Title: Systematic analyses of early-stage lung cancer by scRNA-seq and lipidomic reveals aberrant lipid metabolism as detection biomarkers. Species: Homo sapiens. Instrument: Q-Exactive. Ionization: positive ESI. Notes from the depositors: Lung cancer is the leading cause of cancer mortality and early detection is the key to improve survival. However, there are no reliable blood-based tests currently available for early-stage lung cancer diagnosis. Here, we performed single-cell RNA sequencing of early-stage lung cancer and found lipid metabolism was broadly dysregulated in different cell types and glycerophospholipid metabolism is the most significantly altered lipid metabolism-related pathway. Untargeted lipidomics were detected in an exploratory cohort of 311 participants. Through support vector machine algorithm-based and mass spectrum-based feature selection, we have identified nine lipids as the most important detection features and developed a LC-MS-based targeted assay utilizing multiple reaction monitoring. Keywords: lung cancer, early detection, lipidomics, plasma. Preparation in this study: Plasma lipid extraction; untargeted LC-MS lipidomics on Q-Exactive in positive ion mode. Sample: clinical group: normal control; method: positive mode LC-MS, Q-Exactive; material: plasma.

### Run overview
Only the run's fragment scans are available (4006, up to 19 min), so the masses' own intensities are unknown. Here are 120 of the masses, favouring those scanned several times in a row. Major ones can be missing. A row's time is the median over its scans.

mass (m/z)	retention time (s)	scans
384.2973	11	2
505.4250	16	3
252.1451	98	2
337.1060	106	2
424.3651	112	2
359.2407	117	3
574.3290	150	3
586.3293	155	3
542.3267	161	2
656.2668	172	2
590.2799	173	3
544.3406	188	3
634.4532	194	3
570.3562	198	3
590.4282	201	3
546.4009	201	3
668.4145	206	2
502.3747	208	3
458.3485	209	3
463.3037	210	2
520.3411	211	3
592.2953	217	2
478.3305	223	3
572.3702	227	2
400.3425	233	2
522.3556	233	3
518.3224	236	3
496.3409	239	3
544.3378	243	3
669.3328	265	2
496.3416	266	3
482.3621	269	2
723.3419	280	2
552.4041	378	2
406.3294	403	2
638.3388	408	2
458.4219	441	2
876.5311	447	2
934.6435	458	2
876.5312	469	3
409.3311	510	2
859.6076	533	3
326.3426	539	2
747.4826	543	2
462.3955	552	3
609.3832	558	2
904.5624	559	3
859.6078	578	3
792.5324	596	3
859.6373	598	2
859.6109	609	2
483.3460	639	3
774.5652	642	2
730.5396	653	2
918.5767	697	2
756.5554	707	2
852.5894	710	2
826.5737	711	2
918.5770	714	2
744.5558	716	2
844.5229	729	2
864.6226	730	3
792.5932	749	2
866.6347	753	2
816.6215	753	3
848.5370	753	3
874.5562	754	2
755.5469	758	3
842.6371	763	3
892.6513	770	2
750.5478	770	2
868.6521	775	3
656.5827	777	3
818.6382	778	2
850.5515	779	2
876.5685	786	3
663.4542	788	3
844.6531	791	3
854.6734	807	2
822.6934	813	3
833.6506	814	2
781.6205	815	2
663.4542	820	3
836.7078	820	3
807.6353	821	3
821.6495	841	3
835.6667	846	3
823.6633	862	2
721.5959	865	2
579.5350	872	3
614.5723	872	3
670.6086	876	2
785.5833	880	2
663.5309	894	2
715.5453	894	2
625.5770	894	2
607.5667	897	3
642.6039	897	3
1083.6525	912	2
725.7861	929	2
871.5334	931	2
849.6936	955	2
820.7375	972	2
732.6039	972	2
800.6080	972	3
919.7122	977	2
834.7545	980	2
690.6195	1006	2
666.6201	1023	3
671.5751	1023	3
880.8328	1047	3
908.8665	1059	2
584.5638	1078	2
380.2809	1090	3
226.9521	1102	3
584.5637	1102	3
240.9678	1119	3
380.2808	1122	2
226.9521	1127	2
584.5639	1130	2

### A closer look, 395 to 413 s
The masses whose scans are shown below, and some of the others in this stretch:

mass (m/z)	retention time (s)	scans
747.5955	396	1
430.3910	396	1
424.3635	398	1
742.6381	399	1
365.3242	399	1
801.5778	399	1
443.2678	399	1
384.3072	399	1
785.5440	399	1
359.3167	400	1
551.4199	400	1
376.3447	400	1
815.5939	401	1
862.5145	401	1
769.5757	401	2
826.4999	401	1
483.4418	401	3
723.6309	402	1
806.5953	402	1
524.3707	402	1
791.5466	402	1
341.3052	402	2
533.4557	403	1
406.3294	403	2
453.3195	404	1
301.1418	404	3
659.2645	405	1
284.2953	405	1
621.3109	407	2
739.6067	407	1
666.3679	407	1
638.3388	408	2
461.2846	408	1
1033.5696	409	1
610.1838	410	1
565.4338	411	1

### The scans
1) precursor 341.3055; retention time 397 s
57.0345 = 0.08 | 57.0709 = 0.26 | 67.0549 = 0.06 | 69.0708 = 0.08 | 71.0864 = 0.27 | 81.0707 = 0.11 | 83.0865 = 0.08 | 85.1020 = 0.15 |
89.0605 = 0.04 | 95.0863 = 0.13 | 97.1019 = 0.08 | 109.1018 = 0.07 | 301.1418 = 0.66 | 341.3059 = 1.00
Best ion formula, uncertain: C21H41O3+. Estimated probability 0.79.
Peak assignments: 341.3059 precursor | 109.1018 C8H13+ | 97.1019 C7H13+ | 95.0863 C7H11+ | 85.1020 C6H13+ | 83.0865 C6H11+ | 81.0707 C6H9+ | 71.0864 C5H11+ | 69.0708 C5H9+ | 67.0549 C5H7+ | 57.0709 C4H9+ | 57.0345 C3H5O+

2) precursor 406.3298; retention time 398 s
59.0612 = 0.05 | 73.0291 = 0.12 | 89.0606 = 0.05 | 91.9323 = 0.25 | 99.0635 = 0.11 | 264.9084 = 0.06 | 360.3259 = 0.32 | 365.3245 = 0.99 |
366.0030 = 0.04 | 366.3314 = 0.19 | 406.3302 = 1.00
Mass differences fit CH2O2 to 360.3259. Small ions: 73.0291 C3H5O2+. No formula scored well. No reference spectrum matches.

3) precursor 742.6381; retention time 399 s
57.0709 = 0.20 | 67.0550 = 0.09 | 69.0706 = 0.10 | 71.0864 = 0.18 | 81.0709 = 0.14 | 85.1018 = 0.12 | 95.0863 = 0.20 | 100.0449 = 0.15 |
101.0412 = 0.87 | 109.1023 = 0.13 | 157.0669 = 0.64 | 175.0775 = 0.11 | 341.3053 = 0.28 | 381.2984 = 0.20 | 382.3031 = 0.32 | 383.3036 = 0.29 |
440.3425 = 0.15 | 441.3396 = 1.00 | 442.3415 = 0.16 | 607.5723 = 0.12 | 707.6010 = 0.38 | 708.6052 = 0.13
Precursor ion composition C47H84NO5+; no structure assigned.
Peak assignments: 707.6010 C47H79O4+ | 441.3396 C29H45O3+ | 440.3425 C25H46NO5+ | 341.3053 C21H41O3+ | 175.0775 C11H11O2+ | 109.1023 C8H13+ | 95.0863 C7H11+ | 85.1018 C6H13+ | 81.0709 C6H9+ | 71.0864 C5H11+ | 69.0706 C5H9+ | 67.0550 C5H7+ | 57.0709 C4H9+

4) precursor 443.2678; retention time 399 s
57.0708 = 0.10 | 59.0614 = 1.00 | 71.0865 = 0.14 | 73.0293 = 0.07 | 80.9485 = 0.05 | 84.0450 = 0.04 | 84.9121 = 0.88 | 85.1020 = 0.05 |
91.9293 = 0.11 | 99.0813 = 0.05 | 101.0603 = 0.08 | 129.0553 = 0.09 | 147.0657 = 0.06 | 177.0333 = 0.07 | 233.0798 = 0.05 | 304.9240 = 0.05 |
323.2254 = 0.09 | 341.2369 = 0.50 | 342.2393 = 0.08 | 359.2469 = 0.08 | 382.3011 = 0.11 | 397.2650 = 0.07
Small ions: 85.1020 C6H13+, 73.0293 C3H5O2+, 71.0865 C5H11+, 59.0614 C2H7N2+, 57.0708 C4H9+. No formula scored well. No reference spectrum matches.

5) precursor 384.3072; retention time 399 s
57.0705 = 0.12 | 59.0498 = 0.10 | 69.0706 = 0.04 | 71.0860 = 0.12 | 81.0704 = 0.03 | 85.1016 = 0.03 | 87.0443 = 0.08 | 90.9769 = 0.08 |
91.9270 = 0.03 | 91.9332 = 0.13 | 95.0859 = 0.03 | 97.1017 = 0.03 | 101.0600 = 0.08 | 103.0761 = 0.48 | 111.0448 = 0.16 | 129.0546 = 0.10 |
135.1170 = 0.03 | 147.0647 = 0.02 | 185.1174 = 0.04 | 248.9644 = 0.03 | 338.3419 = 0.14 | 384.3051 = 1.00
Small ions: 97.1017 C7H13+, 95.0859 C7H11+, 87.0443 C4H7O2+, 85.1016 C6H13+, 81.0704 C6H9+, 71.0860 C5H11+, 69.0706 C5H9+, 59.0498 C3H7O+, 57.0705 C4H9+. No formula scored well. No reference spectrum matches.

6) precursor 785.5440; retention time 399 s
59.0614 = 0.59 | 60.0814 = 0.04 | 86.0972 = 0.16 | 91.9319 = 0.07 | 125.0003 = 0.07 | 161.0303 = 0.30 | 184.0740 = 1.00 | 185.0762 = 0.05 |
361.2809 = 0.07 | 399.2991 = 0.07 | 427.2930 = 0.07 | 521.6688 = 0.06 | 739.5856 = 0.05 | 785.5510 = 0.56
Best ion formula, uncertain: C42H78N2O9P+. A better scan would help confirm this. Estimated probability 0.51.
Peak assignments: 785.5510 precursor | 399.2991 C18H44N2O5P+ | 184.0740 C5H15NO4P+ | 125.0003 C2H6O4P+ | 86.0972 C5H12N+ | 60.0814 C3H10N+ | 59.0614 C2H7N2+

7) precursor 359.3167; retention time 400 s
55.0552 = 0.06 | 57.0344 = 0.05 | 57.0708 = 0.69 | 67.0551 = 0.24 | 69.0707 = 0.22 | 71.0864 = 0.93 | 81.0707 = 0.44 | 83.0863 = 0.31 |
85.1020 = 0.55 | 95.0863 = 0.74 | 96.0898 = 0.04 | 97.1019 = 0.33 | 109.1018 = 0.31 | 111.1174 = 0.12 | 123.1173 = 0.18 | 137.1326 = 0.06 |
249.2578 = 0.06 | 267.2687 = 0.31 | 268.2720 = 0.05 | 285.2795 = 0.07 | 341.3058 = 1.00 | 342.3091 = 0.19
MG 18:0, C21H42O4, [M+H]+ (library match). Belongs to monoacylglycerol.
Peak assignments: 341.3058 C21H41O3+ | 285.2795 C18H37O2+ | 267.2687 C18H35O+ | 249.2578 C18H33+ | 137.1326 C10H17+ | 123.1173 C9H15+ | 111.1174 C8H15+ | 109.1018 C8H13+ | 97.1019 C7H13+ | 95.0863 C7H11+ | 85.1020 C6H13+ | 83.0863 C6H11+ | 81.0707 C6H9+ | 71.0864 C5H11+ | 69.0707 C5H9+ | 67.0551 C5H7+ | 57.0708 C4H9+ | 57.0344 C3H5O+ | 55.0552 C4H7+

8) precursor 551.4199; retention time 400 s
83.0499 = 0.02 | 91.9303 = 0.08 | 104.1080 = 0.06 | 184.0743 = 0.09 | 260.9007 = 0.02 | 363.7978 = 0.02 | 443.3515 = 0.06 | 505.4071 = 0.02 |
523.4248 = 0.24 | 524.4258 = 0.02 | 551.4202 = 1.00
Best ion formula, uncertain: C28H60N2O6P+. Estimated probability 0.75.
Ranked candidates for C28H59N2O6P [M+H]+: CCCCCCCCCCCCCCCCCC(=O)NCC(COP(=O)([O-])OCC[N+](C)(C)C)OCC 16% | none of these 84%
Peak assignments: 551.4202 precursor | 523.4248 C27H60N2O5P+ | 184.0743 C5H15NO4P+ | 104.1080 C5H14NO+ | 83.0499 C5H7O+

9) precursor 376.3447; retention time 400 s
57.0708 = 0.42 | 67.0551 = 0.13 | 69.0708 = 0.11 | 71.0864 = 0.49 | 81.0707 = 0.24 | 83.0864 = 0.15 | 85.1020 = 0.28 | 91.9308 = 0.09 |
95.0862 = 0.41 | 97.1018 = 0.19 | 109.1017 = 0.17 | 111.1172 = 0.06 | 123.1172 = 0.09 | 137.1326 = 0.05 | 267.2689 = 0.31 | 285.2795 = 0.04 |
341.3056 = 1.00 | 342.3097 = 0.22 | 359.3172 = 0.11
Appears at about the same time as scan 7, and the two masses fit one molecule, C21H42O4, as [M+H]+ there and [M+NH4]+ here. [M+NH4]+ of C21H42O4. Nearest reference: MG 18:0; the fit is partial. Belongs to monoacylglycerol.
Peak assignments: 341.3056 C21H41O3+ | 285.2795 C18H37O2+ | 267.2689 C18H35O+ | 137.1326 C10H17+ | 123.1172 C9H15+ | 111.1172 C8H15+ | 109.1017 C8H13+ | 97.1018 C7H13+ | 95.0862 C7H11+ | 85.1020 C6H13+ | 83.0864 C6H11+ | 81.0707 C6H9+ | 71.0864 C5H11+

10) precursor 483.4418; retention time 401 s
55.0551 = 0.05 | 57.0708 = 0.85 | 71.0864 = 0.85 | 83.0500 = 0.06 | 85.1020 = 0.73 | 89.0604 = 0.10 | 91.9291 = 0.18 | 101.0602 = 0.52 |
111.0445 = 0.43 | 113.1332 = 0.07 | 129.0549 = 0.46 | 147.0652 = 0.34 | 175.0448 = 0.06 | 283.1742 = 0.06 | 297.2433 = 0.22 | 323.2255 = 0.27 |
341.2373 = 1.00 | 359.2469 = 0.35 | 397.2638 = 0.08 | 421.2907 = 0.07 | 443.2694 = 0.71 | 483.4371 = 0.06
Likely formula C30H58O4 ([M+H]+, ion C30H59O4+). Estimated probability 0.97. Likely class: Fatty Acyls.
Ranked candidates for C30H58O4 [M+H]+: bis(10-methylundecyl) hexanedioate, CC(C)CCCCCCCCCOC(=O)CCCCC(=O)OCCCCCCCCCC(C)C 17% | didodecyl hexanedioate, CCCCCCCCCCCCOC(=O)CCCCC(=O)OCCCCCCCCCCCC 15% | bis(2-ethyldecyl) hexanedioate, CCCCCCCCC(CC)COC(=O)CCCCC(=O)OCC(CC)CCCCCCCC 5% | bis(2-butyloctyl) hexanedioate, CCCCCCC(CCCC)COC(=O)CCCCC(=O)OCC(CCCC)CCCCCC 4% | none of these 59%
Peak assignments: 297.2433 C18H33O3+ | 147.0652 C6H11O4+ | 129.0549 C6H9O3+ | 113.1332 C8H17+ | 111.0445 C6H7O2+ | 101.0602 C5H9O2+ | 85.1020 C6H13+ | 83.0500 C5H7O+ | 71.0864 C5H11+ | 57.0708 C4H9+ | 55.0551 C4H7+

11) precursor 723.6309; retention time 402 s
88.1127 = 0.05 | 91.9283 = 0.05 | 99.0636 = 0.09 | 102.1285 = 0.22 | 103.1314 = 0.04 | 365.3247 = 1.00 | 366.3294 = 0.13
Small ions: 102.1285 C6H16N+, 88.1127 C5H14N+. No formula scored well. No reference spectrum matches.

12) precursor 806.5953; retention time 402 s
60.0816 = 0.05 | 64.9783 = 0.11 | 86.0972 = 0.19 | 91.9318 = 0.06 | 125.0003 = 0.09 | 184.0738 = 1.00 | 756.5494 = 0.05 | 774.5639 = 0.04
Tentatively the lipid PC 35:1;O2 (C43H84NO10P, [M+H]+). Estimated probability 0.57.
Peak assignments: 774.5639 C42H81NO9P+ | 184.0738 C5H15NO4P+ | 125.0003 C2H6O4P+ | 86.0972 C5H12N+ | 60.0816 C3H10N+

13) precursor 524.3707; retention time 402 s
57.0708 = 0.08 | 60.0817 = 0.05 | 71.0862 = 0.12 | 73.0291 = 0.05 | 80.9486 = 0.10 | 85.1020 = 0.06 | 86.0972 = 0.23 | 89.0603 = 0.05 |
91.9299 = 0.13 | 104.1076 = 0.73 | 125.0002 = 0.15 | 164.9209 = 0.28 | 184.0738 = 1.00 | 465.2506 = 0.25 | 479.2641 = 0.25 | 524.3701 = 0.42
lysophosphatidylcholine; LPC 18:0; C26H54NO7P; [M+H]+.
Peak assignments: 524.3701 precursor | 184.0738 C5H15NO4P+ | 125.0002 C2H6O4P+ | 104.1076 C5H14NO+ | 86.0972 C5H12N+ | 85.1020 C6H13+ | 73.0291 C3H5O2+ | 71.0862 C5H11+ | 60.0817 C3H10N+ | 57.0708 C4H9+

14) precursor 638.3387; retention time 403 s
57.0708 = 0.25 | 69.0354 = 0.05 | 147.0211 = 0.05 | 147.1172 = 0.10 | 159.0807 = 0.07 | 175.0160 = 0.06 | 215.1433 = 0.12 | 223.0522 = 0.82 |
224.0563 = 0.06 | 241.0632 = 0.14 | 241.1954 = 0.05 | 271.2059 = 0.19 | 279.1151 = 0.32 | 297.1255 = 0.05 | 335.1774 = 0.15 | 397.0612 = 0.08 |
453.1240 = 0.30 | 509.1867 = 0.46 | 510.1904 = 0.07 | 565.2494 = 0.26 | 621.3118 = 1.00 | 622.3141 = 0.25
Tentatively CC(C)(C)c1ccc(OP2OCC3(CO2)COP(=O)(Oc2ccc(C(C)(C)C)cc2C(C)(C)C)OC3)c(C(C)(C)C)c1 (C33H50O7P2, [M+NH4]+). Estimated probability 0.55.
Ranked candidates for C33H50O7P2 [M+NH4]+: CC(C)(C)c1ccc(OP2OCC3(CO2)COP(=O)(Oc2ccc(C(C)(C)C)cc2C(C)(C)C)OC3)c(C(C)(C)C)c1 55% | none of these 45%
Peak assignments: 621.3118 C33H51O7P2+ | 565.2494 C29H43O7P2+ | 509.1867 C25H35O7P2+ | 453.1240 C21H27O7P2+ | 397.0612 C17H19O7P2+ | 297.1255 C15H22O4P+ | 271.2059 C19H27O+ | 241.1954 C18H25+ | 241.0632 C11H14O4P+ | 215.1433 C15H19O+ | 175.0160 C6H8O4P+ | 159.0807 C11H11O+ | 147.1172 C11H15+ | 147.0211 C5H8O3P+ | 57.0708 C4H9+

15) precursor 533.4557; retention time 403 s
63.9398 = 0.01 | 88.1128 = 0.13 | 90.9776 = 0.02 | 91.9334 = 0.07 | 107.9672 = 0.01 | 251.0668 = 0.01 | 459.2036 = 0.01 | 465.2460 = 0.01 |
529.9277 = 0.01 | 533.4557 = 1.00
Composition C32H62NaO4+; not identified further. This ion alone may not settle the call.

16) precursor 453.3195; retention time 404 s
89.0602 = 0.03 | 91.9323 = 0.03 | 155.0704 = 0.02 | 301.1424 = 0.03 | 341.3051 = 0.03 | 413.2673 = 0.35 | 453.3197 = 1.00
Best ion formula, uncertain: C24H46NaO6+. A better scan would help confirm this.

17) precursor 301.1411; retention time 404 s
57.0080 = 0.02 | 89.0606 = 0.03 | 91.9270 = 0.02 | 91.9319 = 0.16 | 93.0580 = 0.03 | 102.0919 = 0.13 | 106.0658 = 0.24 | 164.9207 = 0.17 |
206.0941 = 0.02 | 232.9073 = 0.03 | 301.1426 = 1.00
Small ions: 106.0658 C7H8N+, 89.0606 C4H9O2+. No formula scored well. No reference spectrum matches.

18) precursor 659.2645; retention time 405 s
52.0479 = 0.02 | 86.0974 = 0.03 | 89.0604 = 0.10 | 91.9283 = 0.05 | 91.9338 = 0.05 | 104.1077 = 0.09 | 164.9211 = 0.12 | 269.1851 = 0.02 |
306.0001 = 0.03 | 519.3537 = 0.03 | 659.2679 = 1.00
Appears at about the same time as scan 14, and the two masses fit one molecule, C33H50O7P2, as [M+NH4]+ there and [M+K]+ here. Going by this scan only: Small ions: 104.1077 C5H14NO+, 89.0604 C4H9O2+, 86.0974 C5H12N+. Possible markers: 104.1077 (choline), 89.0604 (polyethylene glycol unit), 86.0974 (leucine or isoleucine immonium). No formula scored well. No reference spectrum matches.

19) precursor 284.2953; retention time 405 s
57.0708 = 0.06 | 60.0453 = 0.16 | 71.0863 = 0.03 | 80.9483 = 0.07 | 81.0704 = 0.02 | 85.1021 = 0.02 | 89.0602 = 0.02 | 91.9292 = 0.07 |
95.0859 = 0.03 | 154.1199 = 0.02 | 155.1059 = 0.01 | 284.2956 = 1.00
Likely formula C18H37NO ([M+H]+, ion C18H38NO+). Estimated probability 0.96.
Ranked candidates for C18H37NO [M+H]+: N-hexadecylacetamide, CCCCCCCCCCCCCCCCNC(C)=O 40% | none of these 60%
Peak assignments: 284.2956 precursor | 95.0859 C7H11+ | 85.1021 C6H13+ | 81.0704 C6H9+ | 71.0863 C5H11+ | 60.0453 C2H6NO+ | 57.0708 C4H9+

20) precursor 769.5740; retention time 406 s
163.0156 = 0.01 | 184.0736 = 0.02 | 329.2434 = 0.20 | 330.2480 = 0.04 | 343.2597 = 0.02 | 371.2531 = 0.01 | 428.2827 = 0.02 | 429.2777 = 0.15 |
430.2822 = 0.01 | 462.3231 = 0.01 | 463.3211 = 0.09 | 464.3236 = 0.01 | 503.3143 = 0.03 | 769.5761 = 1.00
Best ion formula, uncertain: C42H83NaO8P+. This ion alone may not settle the call. Estimated probability 0.65.

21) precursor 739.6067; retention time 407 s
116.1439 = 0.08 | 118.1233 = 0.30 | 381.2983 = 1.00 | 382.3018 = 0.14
Best ion formula, uncertain: C42H84NaO8+. Estimated probability 0.84.
Peak assignments: 381.2983 C21H42NaO4+

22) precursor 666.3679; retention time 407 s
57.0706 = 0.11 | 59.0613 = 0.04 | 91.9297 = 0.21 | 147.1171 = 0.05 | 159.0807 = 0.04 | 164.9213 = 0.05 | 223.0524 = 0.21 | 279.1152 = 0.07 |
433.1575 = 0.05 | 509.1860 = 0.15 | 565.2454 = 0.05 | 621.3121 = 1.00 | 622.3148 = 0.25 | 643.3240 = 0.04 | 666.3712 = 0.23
Mass differences fit C2H7N to 621.3121. Small ions: 57.0706 C4H9+. No formula scored well. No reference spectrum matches.

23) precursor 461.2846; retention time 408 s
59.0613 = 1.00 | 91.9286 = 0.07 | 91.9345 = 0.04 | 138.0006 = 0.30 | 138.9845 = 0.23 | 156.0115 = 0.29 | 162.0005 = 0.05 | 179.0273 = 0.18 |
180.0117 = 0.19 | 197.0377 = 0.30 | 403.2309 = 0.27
Small ions: 59.0613 C2H7N2+. Ranked ion formulas (unconfirmed): C26H41N2O3S+ 0.26. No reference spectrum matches.

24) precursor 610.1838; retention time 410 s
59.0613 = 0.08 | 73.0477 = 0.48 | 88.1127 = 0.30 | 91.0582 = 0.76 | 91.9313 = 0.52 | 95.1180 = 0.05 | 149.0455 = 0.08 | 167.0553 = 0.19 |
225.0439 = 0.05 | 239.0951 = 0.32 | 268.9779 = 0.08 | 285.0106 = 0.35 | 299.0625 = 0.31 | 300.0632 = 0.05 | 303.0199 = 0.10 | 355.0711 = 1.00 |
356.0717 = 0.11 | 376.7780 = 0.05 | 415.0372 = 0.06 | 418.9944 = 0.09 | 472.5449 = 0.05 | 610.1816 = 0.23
Reads as siloxane background ion. Estimated probability 0.95.

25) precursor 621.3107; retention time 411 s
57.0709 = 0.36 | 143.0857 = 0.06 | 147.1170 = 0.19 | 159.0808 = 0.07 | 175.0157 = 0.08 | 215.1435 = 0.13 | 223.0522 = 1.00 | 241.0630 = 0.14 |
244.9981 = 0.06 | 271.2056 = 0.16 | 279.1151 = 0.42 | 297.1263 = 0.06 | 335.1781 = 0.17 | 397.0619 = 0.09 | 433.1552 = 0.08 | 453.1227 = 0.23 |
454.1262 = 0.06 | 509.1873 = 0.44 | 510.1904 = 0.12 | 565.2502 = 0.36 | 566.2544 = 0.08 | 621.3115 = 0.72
Comes out with scan 14, and together they fit one molecule, C33H50O7P2, as [M+NH4]+ there and [M+H]+ here. That would make the ion C33H51O7P2+.
Peak assignments: 621.3115 precursor | 565.2502 C29H43O7P2+ | 509.1873 C25H35O7P2+ | 453.1227 C21H27O7P2+ | 433.1552 C19H31O7P2+ | 397.0619 C17H19O7P2+ | 297.1263 C15H22O4P+ | 271.2056 C19H27O+ | 244.9981 C5H11O7P2+ | 241.0630 C11H14O4P+ | 215.1435 C15H19O+ | 175.0157 C6H8O4P+ | 159.0808 C11H11O+ | 147.1170 C11H15+ | 143.0857 C11H11+ | 57.0709 C4H9+

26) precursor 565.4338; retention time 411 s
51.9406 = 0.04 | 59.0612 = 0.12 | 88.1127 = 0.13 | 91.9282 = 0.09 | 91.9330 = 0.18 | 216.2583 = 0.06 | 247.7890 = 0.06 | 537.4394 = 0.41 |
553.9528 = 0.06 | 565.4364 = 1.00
Mass differences fit CO to 537.4394. Small ions: 88.1127 C5H14N+, 59.0612 C2H7N2+. No formula scored well. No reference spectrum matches.

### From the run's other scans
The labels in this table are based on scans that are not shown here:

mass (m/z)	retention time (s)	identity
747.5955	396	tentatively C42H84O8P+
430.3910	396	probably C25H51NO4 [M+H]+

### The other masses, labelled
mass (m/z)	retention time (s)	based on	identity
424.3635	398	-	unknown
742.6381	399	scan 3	C47H84NO5+
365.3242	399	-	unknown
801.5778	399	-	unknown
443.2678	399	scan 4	unknown
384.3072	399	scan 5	unknown
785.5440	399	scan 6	tentatively C42H78N2O9P+
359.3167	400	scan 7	putatively MG 18:0, C21H42O4 [M+H]+
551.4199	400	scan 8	tentatively C28H60N2O6P+
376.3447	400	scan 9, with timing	probably [M+NH4]+ of the molecule that gives 359.3167 (putatively MG 18:0)
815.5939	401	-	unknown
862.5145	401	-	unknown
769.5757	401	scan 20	tentatively C42H83NaO8P+
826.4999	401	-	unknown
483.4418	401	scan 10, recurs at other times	probably C30H58O4 [M+H]+ (perhaps background, or a peak's tail)
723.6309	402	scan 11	unknown
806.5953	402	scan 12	tentatively PC 35:1;O2, C43H84NO10P [M+H]+
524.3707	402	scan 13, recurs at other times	LPC 18:0, C26H54NO7P [M+H]+ (perhaps background, or a peak's tail)
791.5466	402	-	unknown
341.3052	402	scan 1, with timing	probably [M+H-H2O]+ of the molecule that gives 359.3167 (putatively MG 18:0)
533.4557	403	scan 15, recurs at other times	probably C32H62NaO4+ (perhaps background, or a peak's tail)
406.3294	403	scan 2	unknown
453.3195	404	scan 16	tentatively C24H46NaO6+
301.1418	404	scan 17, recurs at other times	unknown (perhaps background, or a peak's tail)
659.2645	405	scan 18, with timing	probably [M+K]+ of the molecule that gives 638.3388 (C33H50O7P2), usually a lab contaminant
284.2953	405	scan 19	probably C18H37NO [M+H]+
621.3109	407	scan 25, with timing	probably [M+H]+ of the molecule that gives 638.3388 (C33H50O7P2), usually a lab contaminant
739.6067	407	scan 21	tentatively C42H84NaO8+
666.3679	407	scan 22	unknown
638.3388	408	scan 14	tentatively CC(C)(C)c1ccc(OP2OCC3(CO2)COP(=O)(Oc2ccc(C(C)(C)C)cc2C(C)(C)C)OC3)c(C(C)(C)C)c1, C33H50O7P2 [M+NH4]+, usually a lab contaminant
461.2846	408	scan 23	unknown
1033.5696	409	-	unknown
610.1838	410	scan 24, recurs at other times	probably a siloxane background ion (perhaps background, or a peak's tail)
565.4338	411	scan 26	unknown

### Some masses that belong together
- At 400 s, 3 masses probably come from one molecule, putatively MG 18:0 (C21H42O4): 359.3167 [M+H]+, 376.3447 [M+NH4]+ and 341.3052 [M+H-H2O]+.
- At 408 s, 3 masses probably come from one molecule, tentatively CC(C)(C)c1ccc(OP2OCC3(CO2)COP(=O)(Oc2ccc(C(C)(C)C)cc2C(C)(C)C)OC3)c(C(C)(C)C)c1 (C33H50O7P2), usually a lab contaminant: 638.3388 [M+NH4]+, 621.3109 [M+H]+ and 659.2645 [M+K]+.